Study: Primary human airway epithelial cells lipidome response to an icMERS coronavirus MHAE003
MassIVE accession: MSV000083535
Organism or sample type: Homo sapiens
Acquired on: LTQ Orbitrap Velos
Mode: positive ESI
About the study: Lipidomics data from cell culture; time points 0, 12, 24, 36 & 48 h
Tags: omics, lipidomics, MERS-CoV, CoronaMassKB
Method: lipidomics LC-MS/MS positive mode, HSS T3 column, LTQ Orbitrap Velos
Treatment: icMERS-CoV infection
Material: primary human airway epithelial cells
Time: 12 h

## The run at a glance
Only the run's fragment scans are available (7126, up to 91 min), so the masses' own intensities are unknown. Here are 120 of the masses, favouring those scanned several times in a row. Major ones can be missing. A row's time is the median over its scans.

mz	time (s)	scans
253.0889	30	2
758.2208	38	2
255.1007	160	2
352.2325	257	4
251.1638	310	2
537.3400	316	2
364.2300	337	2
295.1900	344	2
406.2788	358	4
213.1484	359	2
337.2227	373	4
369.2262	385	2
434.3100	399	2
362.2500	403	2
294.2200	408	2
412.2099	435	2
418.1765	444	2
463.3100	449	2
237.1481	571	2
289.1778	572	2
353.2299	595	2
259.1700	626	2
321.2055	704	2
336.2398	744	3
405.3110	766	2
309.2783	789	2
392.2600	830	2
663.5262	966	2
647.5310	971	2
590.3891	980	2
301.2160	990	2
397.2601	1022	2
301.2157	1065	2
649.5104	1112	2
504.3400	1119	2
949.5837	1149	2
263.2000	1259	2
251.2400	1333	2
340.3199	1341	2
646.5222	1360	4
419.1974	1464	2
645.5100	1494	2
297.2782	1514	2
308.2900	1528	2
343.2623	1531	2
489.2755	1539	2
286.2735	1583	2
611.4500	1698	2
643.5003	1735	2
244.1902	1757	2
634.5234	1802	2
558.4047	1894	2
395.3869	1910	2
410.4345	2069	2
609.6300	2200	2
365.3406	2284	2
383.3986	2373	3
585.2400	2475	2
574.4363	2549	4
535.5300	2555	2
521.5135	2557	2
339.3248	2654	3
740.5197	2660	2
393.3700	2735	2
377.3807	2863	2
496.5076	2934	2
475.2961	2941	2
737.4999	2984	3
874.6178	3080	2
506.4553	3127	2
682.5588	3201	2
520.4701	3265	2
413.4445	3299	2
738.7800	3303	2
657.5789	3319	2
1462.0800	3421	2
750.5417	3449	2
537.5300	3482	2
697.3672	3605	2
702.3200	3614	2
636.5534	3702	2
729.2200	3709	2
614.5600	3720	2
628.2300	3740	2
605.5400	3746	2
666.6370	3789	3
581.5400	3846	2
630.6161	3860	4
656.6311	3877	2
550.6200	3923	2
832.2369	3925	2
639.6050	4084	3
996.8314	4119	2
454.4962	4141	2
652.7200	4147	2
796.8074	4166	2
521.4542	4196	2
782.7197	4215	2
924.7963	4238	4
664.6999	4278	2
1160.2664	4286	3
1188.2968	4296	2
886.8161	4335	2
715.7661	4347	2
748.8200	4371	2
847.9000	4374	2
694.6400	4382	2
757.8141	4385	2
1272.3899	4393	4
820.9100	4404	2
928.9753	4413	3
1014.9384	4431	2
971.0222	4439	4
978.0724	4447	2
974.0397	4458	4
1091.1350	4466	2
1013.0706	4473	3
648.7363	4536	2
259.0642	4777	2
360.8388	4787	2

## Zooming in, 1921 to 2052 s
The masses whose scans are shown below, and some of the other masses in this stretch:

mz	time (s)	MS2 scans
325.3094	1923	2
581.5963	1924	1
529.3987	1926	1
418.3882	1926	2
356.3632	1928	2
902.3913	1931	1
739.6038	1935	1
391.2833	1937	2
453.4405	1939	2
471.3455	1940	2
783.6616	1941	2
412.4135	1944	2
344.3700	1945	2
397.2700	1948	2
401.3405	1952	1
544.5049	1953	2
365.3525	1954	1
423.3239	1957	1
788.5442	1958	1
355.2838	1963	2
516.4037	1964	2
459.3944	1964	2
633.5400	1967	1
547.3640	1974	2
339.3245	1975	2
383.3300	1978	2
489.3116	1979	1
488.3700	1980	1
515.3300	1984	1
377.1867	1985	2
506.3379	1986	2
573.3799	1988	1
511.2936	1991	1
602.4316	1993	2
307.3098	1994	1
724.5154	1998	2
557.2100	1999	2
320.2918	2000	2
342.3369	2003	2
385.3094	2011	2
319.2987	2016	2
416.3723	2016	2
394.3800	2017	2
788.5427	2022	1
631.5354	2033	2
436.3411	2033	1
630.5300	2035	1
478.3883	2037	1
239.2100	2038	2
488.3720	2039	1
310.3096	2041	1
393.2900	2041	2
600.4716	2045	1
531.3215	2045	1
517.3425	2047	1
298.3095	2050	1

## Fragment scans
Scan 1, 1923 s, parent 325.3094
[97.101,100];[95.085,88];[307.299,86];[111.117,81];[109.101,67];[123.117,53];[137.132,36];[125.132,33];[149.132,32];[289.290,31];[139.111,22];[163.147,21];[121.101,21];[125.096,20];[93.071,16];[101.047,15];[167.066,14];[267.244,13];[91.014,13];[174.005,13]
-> Ion C21H41O2+, likely [M+H]+ of C21H40O2; structure open. Class: Fatty Acyls.
Annotated peaks: 93.071 C7H9+ | 95.085 C7H11+ | 97.101 C7H13+ | 109.101 C8H13+ | 111.117 C8H15+ | 121.101 C9H13+ | 123.117 C9H15+ | 125.096 C8H13O+ | 125.132 C9H17+ | 137.132 C10H17+ | 139.111 C9H15O+ | 149.132 C11H17+ | 163.147 C12H19+ | 289.290 C21H37+ loss of 2 H2O | 307.299 C21H39O+ loss of H2O

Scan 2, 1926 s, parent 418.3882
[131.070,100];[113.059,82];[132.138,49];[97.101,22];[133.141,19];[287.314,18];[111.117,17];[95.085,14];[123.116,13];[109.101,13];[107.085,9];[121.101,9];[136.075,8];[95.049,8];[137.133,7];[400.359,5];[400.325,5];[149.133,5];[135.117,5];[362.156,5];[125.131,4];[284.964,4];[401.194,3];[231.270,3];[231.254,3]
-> Formula candidates: C24H52NO4+, score 0.56. Assuming C24H52NO4+: assigned product ions: 149.133 C11H17+, 137.133 C10H17+, 135.117 C10H15+, 131.070 C6H11O3+, 123.116 C9H15+, 121.101 C9H13+, 113.059 C6H9O2+, 111.117 C8H15+, 109.101 C8H13+, 107.085 C8H11+, 97.101 C7H13+, 95.085 C7H11+, 95.049 C6H7O+. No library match.

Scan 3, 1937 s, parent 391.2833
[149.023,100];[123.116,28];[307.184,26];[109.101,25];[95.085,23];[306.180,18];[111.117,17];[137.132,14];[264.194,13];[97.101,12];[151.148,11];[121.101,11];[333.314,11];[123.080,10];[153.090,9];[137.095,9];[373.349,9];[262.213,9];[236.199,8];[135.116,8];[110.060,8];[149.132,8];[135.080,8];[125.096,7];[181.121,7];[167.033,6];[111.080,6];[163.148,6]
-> By mass alone: 163.148 C12H19+, 151.148 C11H19+, 149.132 C11H17+, 137.132 C10H17+, 135.116 C10H15+, 123.116 C9H15+, 121.101 C9H13+, 111.117 C8H15+, 109.101 C8H13+, 97.101 C7H13+, 95.085 C7H11+. Formula candidates: C24H39O4+, score 0.32. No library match.

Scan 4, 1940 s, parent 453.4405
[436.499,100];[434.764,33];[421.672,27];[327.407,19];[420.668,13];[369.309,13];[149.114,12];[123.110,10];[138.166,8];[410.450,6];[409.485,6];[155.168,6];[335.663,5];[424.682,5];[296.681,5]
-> Ion formula probably C28H57N2O2+. Another ion of the same compound would help confirm this. Some main peaks are unassigned, so the spectrum may be mixed.

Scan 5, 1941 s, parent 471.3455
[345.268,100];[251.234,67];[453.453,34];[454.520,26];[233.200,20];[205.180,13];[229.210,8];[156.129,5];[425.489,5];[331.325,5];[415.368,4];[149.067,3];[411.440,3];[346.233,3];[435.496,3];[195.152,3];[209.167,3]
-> Ion formula probably C30H47O4+. A better scan would help confirm this. Some main peaks are unassigned, so the spectrum may be mixed.

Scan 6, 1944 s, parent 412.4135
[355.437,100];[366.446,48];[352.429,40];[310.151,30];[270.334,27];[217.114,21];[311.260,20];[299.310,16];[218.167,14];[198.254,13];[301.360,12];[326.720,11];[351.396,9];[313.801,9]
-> Ion formula probably C26H54NO2+. A better scan would help confirm this. Some main peaks are unassigned, so the spectrum may be mixed.

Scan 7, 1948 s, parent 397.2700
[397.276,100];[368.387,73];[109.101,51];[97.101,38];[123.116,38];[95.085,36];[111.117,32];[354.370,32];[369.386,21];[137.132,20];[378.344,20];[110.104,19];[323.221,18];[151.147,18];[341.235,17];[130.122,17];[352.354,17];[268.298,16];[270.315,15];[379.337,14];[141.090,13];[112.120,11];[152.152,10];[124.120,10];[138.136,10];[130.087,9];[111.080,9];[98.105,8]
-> By mass alone: 151.147 C11H19+, 137.132 C10H17+, 130.087 C6H12NO2+, 123.116 C9H15+, 111.117 C8H15+, 109.101 C8H13+, 97.101 C7H13+, 95.085 C7H11+. No formula scored well. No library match.

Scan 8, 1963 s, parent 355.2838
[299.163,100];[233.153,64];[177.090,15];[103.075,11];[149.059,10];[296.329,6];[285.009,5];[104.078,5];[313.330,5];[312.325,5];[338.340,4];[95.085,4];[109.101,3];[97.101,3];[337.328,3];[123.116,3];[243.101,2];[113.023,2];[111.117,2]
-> Ion formula probably C21H39O4+. A better scan would help confirm this.

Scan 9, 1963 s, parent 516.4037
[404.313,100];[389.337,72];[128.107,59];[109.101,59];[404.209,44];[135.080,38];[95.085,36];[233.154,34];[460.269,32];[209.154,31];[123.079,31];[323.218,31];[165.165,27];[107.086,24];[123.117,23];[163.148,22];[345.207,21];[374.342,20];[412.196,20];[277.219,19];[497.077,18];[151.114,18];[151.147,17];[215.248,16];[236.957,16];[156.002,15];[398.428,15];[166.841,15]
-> Ion formula probably C32H54NO4+.
Annotated peaks: 95.085 C7H11+ | 107.086 C8H11+ | 109.101 C8H13+ | 123.079 C8H11O+ | 123.117 C9H15+ | 128.107 C7H14NO+ | 135.080 C9H11O+ | 151.147 C11H19+ | 163.148 C12H19+ | 165.165 C12H21+ | 209.154 C13H21O2+ | 233.154 C15H21O2+ | 345.207 C21H29O4+ | 374.342 C25H44NO+ | 404.313 C25H42NO3+

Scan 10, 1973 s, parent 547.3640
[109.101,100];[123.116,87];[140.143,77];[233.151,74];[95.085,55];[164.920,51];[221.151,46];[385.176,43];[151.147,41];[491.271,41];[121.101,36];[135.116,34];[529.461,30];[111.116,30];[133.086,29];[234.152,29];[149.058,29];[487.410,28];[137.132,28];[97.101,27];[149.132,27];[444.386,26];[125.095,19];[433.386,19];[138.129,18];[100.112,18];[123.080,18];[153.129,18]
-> By mass alone: 149.132 C11H17+, 140.143 C9H18N+, 137.132 C10H17+, 135.116 C10H15+, 123.116 C9H15+, 121.101 C9H13+, 111.116 C8H15+, 109.101 C8H13+, 100.112 C6H14N+, 97.101 C7H13+, 95.085 C7H11+. No formula scored well. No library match.

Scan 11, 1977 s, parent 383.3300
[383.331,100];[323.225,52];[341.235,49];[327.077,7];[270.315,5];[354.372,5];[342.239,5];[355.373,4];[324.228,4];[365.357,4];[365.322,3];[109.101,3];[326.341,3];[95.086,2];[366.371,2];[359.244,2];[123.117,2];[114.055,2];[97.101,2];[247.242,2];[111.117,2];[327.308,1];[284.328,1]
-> Ion formula probably C27H43O+. The call may need more than this one scan.

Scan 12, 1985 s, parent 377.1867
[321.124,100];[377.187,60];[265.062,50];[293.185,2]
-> Ion formula probably C21H30O4P+.
Possible structures for C21H29O4P [M+H]+ (probability): 10% bis(4-tert-butylphenyl) methyl phosphate, COP(=O)(Oc1ccc(C(C)(C)C)cc1)Oc1ccc(C(C)(C)C)cc1 | 4% bis(2-tert-butylphenyl) methyl phosphate, COP(=O)(Oc1ccccc1C(C)(C)C)Oc1ccccc1C(C)(C)C | 86% not listed
Annotated peaks: 265.062 C13H14O4P+ | 321.124 C17H22O4P+ loss of C4H8 | 377.187 C21H30O4P+ precursor

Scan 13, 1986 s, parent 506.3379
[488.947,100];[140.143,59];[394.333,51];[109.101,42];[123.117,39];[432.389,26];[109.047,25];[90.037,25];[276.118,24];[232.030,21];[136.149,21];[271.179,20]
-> By mass alone: 140.143 C9H18N+, 123.117 C9H15+, 109.101 C8H13+. No formula scored well. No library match.

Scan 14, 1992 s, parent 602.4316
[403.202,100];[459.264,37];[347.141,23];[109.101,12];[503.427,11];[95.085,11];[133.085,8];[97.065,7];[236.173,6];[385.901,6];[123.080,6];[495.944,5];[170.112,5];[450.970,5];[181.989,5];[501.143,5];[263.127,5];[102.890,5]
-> By mass alone: 109.101 C8H13+, 95.085 C7H11+. No formula scored well. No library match.

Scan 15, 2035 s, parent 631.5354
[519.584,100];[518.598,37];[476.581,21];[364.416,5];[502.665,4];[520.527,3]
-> Reads as inorganic or metal-containing ion. A better scan would help confirm this.

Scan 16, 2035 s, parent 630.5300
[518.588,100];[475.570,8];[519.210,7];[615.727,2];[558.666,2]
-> Reads as inorganic or metal-containing ion. A better scan would help confirm this.

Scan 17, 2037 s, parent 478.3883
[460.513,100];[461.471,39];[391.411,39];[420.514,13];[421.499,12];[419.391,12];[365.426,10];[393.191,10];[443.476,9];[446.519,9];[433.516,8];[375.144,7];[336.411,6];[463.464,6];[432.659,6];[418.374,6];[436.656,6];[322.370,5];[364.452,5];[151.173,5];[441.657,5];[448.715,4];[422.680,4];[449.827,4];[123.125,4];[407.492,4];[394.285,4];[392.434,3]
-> Ion formula probably C29H52NO4+. A better scan would help confirm this.

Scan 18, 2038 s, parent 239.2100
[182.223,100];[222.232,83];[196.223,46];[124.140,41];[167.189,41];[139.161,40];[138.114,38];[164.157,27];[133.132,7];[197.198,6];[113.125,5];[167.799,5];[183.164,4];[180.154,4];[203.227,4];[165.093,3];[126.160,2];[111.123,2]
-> Ion formula C14H27N2O+; adduct and structure open. A better scan would help confirm this. Some main peaks are unassigned, so the spectrum may be mixed.

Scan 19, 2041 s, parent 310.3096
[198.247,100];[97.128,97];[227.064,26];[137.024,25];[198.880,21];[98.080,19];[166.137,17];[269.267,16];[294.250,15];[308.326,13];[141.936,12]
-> Ion formula probably C20H40NO+. Some main peaks are unassigned, so the spectrum may be mixed.

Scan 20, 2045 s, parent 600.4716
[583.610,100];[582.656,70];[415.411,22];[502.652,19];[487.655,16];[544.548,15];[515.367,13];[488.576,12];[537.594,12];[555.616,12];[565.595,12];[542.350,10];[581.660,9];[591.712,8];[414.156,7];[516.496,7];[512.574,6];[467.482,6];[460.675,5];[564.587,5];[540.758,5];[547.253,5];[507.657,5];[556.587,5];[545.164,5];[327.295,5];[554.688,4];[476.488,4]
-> Ion formula probably C34H67NO5P+. A better scan would help confirm this. Some main peaks are unassigned, so the spectrum may be mixed.

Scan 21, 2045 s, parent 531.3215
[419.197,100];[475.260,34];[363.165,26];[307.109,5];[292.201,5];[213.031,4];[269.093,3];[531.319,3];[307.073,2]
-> Ion formula probably C31H48O5P+.
Annotated peaks: 307.109 C16H20O4P+ | 419.197 C23H32O5P+ | 475.260 C27H40O5P+ loss of C4H8 | 531.319 C31H48O5P+ precursor

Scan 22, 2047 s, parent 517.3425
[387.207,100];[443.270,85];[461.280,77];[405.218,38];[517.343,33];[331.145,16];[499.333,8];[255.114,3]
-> Neutral losses: C4H8 to 461.280. Formula candidates: C31H50O4P+, score 0.45. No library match.

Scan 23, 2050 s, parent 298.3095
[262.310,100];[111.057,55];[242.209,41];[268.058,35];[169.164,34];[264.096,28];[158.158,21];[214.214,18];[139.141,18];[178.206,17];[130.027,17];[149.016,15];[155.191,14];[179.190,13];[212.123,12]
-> Ion formula probably C19H40NO+. Some main peaks are unassigned, so the spectrum may be mixed.

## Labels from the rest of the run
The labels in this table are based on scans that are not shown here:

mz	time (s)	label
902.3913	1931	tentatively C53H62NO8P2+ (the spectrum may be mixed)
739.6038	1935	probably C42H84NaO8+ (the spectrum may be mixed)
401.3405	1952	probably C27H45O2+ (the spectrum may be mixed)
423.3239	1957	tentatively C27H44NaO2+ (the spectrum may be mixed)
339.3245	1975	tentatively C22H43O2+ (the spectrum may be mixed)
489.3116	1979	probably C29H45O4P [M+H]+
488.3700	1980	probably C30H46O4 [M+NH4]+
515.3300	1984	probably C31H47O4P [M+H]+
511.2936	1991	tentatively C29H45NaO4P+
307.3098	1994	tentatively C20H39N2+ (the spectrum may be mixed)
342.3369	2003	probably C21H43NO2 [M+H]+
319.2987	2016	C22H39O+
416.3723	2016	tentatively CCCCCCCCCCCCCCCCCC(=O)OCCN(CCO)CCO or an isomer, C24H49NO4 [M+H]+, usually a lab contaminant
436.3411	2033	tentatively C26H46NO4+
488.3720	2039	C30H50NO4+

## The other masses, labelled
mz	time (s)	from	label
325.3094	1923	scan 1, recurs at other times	probably C21H40O2 [M+H]+ (perhaps background, or a peak's tail)
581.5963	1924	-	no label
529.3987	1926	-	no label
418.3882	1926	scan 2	no label
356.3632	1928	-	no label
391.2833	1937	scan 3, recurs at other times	no label (perhaps background, or a peak's tail)
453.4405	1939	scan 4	tentatively C28H57N2O2+ (the spectrum may be mixed)
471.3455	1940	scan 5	tentatively C30H47O4+ (the spectrum may be mixed)
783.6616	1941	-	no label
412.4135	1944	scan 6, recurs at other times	tentatively C26H54NO2+ (the spectrum may be mixed) (perhaps background, or a peak's tail)
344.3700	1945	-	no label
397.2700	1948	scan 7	no label
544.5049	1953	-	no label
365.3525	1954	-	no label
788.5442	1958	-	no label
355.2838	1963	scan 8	tentatively C21H39O4+
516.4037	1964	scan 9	tentatively C32H54NO4+
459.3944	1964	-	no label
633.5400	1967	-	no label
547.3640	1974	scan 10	no label
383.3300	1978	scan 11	tentatively C27H43O+
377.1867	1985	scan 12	tentatively C21H30O4P+
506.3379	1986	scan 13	no label
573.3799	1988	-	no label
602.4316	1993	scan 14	no label
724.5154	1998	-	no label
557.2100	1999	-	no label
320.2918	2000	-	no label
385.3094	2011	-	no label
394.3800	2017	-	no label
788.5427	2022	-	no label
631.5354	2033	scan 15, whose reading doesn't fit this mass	no label
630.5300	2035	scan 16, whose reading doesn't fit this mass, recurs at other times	no label (perhaps background, or a peak's tail)
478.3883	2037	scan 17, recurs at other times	tentatively C29H52NO4+ (perhaps background, or a peak's tail)
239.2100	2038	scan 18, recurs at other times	probably C14H27N2O+ (the spectrum may be mixed) (perhaps background, or a peak's tail)
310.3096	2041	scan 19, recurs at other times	tentatively C20H40NO+ (the spectrum may be mixed) (perhaps background, or a peak's tail)
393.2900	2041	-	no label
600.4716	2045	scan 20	tentatively C34H67NO5P+ (the spectrum may be mixed)
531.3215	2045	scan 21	tentatively C31H48O5P+
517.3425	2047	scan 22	no label
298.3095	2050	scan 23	tentatively C19H40NO+ (the spectrum may be mixed)